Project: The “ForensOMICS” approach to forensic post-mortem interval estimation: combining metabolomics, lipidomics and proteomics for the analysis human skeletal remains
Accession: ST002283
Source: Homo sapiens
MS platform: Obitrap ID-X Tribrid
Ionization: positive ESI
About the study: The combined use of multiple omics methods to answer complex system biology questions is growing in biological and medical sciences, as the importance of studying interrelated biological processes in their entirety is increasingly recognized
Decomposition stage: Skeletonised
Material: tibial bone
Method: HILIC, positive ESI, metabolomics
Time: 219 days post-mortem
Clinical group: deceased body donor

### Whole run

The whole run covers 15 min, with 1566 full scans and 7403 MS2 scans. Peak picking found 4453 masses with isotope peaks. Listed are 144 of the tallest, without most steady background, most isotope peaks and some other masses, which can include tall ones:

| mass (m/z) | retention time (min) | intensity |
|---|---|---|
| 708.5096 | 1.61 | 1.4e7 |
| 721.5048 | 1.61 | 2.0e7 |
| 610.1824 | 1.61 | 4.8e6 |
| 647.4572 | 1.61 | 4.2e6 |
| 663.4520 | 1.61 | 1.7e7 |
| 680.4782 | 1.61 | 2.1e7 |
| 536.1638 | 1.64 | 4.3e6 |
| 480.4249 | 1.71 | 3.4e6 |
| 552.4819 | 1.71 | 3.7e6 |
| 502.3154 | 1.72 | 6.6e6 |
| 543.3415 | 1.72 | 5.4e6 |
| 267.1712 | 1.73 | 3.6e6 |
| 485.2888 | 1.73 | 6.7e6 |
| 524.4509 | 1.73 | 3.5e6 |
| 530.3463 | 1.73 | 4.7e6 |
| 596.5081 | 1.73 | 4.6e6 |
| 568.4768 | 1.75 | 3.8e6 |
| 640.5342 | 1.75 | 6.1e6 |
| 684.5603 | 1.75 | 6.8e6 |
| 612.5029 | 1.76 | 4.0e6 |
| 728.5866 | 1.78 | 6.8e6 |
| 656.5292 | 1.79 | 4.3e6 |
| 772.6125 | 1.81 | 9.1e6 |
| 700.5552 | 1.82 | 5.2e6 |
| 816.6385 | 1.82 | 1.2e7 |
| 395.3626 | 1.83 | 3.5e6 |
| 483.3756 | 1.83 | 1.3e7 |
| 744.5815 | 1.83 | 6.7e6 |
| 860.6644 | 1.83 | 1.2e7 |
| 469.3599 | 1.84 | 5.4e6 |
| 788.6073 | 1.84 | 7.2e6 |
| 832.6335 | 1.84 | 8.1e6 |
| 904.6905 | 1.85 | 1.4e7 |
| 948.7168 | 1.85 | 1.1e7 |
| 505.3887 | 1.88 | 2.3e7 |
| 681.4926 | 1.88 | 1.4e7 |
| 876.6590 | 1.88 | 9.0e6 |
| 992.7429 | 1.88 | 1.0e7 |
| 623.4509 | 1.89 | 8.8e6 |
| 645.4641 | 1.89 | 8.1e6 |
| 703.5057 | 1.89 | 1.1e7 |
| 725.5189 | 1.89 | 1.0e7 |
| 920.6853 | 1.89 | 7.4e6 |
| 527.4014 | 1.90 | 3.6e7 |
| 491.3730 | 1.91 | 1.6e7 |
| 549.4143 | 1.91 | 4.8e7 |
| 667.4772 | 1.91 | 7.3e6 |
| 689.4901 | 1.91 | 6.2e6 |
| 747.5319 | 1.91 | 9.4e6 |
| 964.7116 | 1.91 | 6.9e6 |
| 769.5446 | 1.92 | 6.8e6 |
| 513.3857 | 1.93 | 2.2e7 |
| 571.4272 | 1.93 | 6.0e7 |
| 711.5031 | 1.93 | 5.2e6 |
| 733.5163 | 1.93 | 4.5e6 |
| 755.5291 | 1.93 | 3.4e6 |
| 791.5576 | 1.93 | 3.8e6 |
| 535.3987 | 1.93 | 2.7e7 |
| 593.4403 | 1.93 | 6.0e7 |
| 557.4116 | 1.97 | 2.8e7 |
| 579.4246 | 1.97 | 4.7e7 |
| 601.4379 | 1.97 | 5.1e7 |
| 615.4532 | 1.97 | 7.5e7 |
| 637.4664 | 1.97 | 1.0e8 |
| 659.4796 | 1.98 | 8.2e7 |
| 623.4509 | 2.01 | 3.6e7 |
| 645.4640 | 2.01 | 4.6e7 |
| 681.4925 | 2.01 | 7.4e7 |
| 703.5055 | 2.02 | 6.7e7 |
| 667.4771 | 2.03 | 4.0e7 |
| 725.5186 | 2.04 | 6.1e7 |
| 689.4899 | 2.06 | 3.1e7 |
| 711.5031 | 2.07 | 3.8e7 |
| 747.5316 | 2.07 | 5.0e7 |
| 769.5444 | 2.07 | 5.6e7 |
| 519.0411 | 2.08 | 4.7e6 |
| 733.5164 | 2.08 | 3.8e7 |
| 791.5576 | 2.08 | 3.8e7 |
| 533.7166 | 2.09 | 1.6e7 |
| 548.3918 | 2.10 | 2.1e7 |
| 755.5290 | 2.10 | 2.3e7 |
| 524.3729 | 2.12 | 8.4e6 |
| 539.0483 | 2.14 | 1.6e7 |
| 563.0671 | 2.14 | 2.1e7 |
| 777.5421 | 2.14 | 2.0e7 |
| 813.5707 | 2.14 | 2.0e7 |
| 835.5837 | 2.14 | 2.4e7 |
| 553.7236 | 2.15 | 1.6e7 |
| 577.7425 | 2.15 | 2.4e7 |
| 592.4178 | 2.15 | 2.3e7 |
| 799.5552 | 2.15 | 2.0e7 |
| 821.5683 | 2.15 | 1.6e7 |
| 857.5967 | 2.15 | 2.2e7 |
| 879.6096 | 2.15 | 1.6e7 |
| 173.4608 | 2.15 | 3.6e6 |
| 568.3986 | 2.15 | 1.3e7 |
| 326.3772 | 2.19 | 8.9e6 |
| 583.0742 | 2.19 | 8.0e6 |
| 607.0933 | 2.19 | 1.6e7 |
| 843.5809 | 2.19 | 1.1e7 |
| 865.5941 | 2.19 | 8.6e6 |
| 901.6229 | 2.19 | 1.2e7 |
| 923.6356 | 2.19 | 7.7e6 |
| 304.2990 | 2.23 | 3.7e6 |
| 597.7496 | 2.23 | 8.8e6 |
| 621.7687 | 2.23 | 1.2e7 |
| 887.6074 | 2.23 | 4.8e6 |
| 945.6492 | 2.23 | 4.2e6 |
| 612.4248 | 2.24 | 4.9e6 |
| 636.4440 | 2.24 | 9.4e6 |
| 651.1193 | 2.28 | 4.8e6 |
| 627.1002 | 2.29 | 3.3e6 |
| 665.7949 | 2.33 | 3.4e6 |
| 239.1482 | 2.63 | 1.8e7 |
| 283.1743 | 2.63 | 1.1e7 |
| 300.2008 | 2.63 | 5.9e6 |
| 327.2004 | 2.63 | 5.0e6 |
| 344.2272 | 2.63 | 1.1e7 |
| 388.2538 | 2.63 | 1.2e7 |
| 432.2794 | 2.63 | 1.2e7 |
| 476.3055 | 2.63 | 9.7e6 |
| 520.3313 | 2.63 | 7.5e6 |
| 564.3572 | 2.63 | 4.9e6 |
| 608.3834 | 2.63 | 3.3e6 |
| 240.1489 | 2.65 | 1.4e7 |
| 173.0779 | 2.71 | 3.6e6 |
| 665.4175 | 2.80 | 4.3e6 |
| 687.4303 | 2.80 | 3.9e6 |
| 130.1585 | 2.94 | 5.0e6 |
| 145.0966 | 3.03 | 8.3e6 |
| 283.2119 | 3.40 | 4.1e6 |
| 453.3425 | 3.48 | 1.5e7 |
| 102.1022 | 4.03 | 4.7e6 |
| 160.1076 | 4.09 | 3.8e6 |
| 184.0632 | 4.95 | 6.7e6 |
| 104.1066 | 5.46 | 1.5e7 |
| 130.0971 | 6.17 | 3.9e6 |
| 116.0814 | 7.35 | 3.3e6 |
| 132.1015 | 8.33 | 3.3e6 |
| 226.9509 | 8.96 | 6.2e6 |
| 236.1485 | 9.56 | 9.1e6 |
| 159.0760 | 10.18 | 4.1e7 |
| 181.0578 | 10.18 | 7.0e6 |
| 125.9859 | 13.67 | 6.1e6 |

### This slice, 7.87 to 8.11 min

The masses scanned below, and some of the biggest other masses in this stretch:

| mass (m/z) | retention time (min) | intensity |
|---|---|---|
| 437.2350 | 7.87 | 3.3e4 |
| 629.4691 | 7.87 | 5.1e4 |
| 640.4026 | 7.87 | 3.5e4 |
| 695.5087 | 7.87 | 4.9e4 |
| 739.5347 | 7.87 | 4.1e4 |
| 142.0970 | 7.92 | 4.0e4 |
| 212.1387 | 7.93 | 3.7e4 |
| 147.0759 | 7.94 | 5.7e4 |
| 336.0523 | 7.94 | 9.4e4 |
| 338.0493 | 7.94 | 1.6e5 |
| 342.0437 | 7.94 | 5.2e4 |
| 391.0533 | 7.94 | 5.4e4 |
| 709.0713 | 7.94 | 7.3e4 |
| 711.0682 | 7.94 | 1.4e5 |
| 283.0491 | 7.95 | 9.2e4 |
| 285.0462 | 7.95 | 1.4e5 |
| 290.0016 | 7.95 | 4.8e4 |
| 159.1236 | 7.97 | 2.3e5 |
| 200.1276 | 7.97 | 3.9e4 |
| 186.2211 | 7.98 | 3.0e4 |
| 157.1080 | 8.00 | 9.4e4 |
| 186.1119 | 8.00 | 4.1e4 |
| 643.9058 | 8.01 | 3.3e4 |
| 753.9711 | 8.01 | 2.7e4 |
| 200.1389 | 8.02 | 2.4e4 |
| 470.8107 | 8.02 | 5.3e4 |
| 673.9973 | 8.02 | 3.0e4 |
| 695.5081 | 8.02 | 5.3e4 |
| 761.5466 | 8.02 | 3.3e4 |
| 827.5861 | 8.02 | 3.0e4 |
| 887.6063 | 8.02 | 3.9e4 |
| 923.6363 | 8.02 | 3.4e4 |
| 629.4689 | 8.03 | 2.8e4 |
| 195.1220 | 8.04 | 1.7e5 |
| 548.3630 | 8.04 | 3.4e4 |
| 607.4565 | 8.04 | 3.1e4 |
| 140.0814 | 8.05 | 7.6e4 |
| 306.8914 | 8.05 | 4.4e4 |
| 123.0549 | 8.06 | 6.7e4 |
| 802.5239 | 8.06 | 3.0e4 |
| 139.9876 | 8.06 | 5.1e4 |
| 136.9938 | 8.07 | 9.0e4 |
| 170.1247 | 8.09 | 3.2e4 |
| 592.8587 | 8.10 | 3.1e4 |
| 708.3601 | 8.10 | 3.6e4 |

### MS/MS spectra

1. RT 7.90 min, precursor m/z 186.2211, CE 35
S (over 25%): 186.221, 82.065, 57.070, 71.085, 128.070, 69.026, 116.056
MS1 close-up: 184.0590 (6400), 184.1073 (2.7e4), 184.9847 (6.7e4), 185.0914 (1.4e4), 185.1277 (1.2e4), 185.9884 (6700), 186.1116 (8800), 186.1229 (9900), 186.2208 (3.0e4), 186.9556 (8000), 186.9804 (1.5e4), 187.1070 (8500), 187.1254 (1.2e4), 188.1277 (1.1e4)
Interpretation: Composition C12H28N+; not identified further.

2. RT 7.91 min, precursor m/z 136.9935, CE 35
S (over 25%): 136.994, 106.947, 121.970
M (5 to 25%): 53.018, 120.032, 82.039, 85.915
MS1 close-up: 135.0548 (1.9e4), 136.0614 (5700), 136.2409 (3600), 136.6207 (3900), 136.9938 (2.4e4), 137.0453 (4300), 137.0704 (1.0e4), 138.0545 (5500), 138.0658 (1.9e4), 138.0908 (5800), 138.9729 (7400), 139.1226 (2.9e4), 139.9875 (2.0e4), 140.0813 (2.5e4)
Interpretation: Likely inorganic or metal-containing ion.

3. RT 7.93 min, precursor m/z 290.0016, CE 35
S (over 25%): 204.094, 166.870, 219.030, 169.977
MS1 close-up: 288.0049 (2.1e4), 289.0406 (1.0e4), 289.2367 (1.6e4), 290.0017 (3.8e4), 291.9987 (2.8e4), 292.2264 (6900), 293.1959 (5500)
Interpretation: Tentative composition C10H9N3NaO2S2+. This ion alone may not settle the call. Much of the strong signal is not assigned to this ion.

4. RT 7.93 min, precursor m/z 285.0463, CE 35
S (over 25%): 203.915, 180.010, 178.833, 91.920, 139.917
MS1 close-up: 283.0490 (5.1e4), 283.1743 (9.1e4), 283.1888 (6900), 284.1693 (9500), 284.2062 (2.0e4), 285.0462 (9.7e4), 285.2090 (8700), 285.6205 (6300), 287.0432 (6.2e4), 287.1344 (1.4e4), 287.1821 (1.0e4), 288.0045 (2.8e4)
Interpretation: Tentative composition C10H13N4O2S2+. This scan alone may not settle the call. Much of the strong signal is not assigned to this ion.

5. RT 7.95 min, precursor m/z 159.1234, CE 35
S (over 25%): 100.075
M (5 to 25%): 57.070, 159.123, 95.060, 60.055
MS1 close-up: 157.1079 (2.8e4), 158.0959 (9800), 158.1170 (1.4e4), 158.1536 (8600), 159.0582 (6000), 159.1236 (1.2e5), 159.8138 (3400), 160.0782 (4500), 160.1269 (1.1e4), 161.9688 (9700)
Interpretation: C6H15N4O+; most likely C6H14N4O as [M+H]+. No structure assigned.
Assigned peaks:
57.070 = C4H9+
95.060 = C5H7N2+
100.075 = C5H10NO+ (loss of CH5N3)
159.123 = C6H15N4O+ precursor

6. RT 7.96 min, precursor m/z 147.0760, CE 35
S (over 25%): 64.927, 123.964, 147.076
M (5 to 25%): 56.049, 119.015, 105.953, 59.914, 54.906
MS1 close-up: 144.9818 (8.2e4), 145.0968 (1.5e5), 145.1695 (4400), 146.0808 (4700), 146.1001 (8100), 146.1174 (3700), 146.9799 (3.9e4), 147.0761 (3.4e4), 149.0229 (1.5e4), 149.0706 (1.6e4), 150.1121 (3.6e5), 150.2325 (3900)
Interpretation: Tentative composition C5H11N2O3+. Much of the strong signal is not assigned to this ion. The spectrum may be mixed.

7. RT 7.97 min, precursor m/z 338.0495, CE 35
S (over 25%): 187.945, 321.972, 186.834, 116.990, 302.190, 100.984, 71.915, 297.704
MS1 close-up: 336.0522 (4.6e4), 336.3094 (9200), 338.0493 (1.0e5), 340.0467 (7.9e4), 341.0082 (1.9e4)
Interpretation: Likely inorganic or metal-containing ion.

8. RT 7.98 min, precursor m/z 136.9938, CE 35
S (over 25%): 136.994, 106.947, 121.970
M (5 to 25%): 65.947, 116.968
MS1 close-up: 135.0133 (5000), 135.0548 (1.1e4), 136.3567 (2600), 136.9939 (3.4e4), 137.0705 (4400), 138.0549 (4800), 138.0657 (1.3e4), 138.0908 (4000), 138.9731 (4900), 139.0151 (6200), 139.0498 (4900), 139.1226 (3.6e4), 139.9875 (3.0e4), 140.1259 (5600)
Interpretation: Likely inorganic or metal-containing ion. This scan alone may not settle the call.

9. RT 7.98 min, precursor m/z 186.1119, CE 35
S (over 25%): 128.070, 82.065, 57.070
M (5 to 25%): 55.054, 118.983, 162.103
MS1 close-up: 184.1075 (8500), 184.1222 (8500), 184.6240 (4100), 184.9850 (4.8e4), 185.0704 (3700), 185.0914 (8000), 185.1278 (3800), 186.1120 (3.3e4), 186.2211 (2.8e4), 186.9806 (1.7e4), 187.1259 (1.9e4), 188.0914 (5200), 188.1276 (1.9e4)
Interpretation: Composition C9H16NO3+; not identified further.
Assigned peaks:
55.054 = C4H7+
57.070 = C4H9+
82.065 = C5H8N+
128.070 = C6H10NO2+ (loss of C3H6O)

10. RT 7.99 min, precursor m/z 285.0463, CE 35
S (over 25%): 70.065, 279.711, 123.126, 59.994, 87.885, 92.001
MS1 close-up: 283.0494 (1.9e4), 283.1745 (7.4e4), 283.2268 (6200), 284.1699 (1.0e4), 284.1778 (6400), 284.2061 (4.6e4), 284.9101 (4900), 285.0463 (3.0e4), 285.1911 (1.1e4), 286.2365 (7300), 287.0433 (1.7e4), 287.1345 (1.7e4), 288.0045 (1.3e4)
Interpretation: Tentative composition C10H13N4O2S2+. This scan alone may not settle the call.

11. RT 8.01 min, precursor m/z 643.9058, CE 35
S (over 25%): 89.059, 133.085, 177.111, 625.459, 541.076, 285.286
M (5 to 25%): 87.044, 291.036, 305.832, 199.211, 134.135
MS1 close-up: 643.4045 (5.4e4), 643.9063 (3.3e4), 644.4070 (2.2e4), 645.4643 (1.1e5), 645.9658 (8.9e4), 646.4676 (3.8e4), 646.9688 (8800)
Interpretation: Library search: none. No confident formula. The spectrum may be mixed.

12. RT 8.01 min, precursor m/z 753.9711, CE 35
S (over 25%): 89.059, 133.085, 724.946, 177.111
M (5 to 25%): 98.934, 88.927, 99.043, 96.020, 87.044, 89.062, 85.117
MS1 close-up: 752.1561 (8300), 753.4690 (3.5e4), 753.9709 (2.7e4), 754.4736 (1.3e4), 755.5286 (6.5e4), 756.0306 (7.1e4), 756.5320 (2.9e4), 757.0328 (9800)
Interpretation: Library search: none. No confident formula. The spectrum may be mixed.

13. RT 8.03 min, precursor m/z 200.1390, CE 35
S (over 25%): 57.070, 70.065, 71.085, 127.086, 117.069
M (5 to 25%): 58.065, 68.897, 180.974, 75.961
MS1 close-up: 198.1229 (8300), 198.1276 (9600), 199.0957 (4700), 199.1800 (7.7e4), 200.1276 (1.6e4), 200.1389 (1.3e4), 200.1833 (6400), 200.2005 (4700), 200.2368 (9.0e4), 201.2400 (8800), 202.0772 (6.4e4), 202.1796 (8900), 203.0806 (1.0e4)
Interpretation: Tentative composition C9H18N3O2+. The spectrum may be mixed.
Assigned peaks:
57.070 = C4H9+
58.065 = C3H8N+
70.065 = C4H8N+
71.085 = C5H11+
127.086 = C6H11N2O+ (loss of C3H7NO)

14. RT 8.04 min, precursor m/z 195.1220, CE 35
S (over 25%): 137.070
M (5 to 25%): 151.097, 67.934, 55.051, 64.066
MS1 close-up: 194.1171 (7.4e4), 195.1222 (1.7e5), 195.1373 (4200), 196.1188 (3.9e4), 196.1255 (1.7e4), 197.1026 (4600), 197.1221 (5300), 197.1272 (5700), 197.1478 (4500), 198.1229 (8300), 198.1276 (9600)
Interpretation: Tentative composition C8H19O5+. Much of the strong signal is not assigned to this ion.

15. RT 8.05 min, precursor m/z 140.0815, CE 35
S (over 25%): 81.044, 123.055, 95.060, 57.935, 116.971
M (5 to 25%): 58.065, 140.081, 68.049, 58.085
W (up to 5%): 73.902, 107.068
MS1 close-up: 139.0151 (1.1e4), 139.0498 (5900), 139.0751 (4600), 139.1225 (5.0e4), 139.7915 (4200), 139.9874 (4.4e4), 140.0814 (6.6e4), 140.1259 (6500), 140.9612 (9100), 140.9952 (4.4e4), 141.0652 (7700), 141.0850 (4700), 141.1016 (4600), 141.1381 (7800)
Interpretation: Composition C6H10N3O+; not identified further.
Assigned peaks:
58.065 = C3H8N+ (loss of C3H2N2O)
68.049 = C4H6N+ (loss of C2H4N2O)
81.044 = C4H5N2+ (loss of C2H5NO)
95.060 = C5H7N2+ (loss of CH3NO)
123.055 = C6H7N2O+ (loss of NH3)
140.081 = C6H10N3O+ precursor

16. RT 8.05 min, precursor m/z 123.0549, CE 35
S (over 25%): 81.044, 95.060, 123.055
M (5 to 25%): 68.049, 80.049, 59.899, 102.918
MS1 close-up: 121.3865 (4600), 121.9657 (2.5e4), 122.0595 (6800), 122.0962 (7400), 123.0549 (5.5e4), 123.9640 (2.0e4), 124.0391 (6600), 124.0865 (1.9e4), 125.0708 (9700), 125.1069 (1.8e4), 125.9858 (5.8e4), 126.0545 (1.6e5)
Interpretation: [M+H-H2O]+ of C6H8N2O2, probably imidazole propionate, O=C(O)CCc1c[nH]cn1. Class: Azoles.
Assigned peaks:
68.049 = C4H6N+ (loss of C2HNO)
80.049 = C5H6N+ (loss of HNCO)
81.044 = C4H5N2+ (loss of C2H2O)
95.060 = C5H7N2+ (loss of CO)
123.055 = C6H7N2O+ precursor
Structure candidates for C6H8N2O2 [M+H-H2O]+, most likely first:
0.80 imidazole propionate, O=C(O)CCc1c[nH]cn1
0.20 none of these

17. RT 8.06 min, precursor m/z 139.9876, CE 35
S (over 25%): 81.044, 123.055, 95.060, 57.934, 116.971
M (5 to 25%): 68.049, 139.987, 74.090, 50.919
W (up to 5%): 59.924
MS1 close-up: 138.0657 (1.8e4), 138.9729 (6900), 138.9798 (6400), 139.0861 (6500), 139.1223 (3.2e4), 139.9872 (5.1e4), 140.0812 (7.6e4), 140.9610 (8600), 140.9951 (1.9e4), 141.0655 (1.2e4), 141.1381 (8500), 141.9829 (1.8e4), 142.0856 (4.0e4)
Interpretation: Likely inorganic or metal-containing ion. This scan alone may not settle the call. The spectrum may be mixed.

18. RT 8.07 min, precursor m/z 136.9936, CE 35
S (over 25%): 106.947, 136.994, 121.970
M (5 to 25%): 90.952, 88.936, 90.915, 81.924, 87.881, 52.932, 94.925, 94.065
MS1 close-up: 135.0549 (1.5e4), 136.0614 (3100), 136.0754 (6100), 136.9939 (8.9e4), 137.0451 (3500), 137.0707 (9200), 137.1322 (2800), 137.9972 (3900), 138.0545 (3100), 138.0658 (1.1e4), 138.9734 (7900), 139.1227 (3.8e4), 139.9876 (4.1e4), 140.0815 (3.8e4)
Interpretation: Likely inorganic or metal-containing ion.

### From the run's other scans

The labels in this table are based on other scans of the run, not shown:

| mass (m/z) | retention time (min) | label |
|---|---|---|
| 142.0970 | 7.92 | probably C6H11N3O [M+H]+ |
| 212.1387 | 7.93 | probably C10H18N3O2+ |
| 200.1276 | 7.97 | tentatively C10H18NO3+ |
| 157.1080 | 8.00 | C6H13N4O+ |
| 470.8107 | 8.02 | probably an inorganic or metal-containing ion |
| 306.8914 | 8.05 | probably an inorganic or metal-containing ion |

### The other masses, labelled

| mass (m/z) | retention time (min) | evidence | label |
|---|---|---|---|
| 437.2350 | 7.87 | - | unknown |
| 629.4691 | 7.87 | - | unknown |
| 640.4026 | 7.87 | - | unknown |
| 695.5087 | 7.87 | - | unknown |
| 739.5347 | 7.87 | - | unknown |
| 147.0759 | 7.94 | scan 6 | tentatively C5H11N2O3+ (the spectrum may be mixed) |
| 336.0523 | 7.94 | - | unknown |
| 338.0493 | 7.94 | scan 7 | probably an inorganic or metal-containing ion |
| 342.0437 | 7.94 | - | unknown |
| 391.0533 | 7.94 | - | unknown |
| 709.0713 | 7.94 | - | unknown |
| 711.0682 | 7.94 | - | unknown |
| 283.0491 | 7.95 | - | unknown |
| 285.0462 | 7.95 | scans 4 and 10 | tentatively C10H13N4O2S2+ (the spectrum may be mixed) |
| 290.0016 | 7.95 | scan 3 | tentatively C10H9N3NaO2S2+ (the spectrum may be mixed) |
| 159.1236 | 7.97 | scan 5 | probably C6H14N4O [M+H]+ |
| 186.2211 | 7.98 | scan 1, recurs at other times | probably C12H28N+ (perhaps background, or a peak's tail) |
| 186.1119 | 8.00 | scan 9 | C9H16NO3+ |
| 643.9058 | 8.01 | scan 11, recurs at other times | unknown (perhaps background, or a peak's tail) |
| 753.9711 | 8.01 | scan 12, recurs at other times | unknown (perhaps background, or a peak's tail) |
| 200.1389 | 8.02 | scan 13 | tentatively C9H18N3O2+ (the spectrum may be mixed) |
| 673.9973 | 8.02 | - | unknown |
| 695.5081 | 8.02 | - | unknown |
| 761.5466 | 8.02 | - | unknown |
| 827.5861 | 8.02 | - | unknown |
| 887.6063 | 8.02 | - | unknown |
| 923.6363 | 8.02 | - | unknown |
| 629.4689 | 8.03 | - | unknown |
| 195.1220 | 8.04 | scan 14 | tentatively C8H19O5+ (the spectrum may be mixed) |
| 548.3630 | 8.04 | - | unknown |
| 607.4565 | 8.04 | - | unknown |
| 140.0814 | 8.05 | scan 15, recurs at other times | C6H10N3O+ (perhaps background, or a peak's tail) |
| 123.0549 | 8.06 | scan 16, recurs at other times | likely imidazole propionate, C6H8N2O2 [M+H-H2O]+ (perhaps background, or a peak's tail) |
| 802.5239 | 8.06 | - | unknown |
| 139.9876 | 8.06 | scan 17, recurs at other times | probably an inorganic or metal-containing ion (perhaps background, or a peak's tail) |
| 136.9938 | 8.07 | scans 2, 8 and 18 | probably an inorganic or metal-containing ion |
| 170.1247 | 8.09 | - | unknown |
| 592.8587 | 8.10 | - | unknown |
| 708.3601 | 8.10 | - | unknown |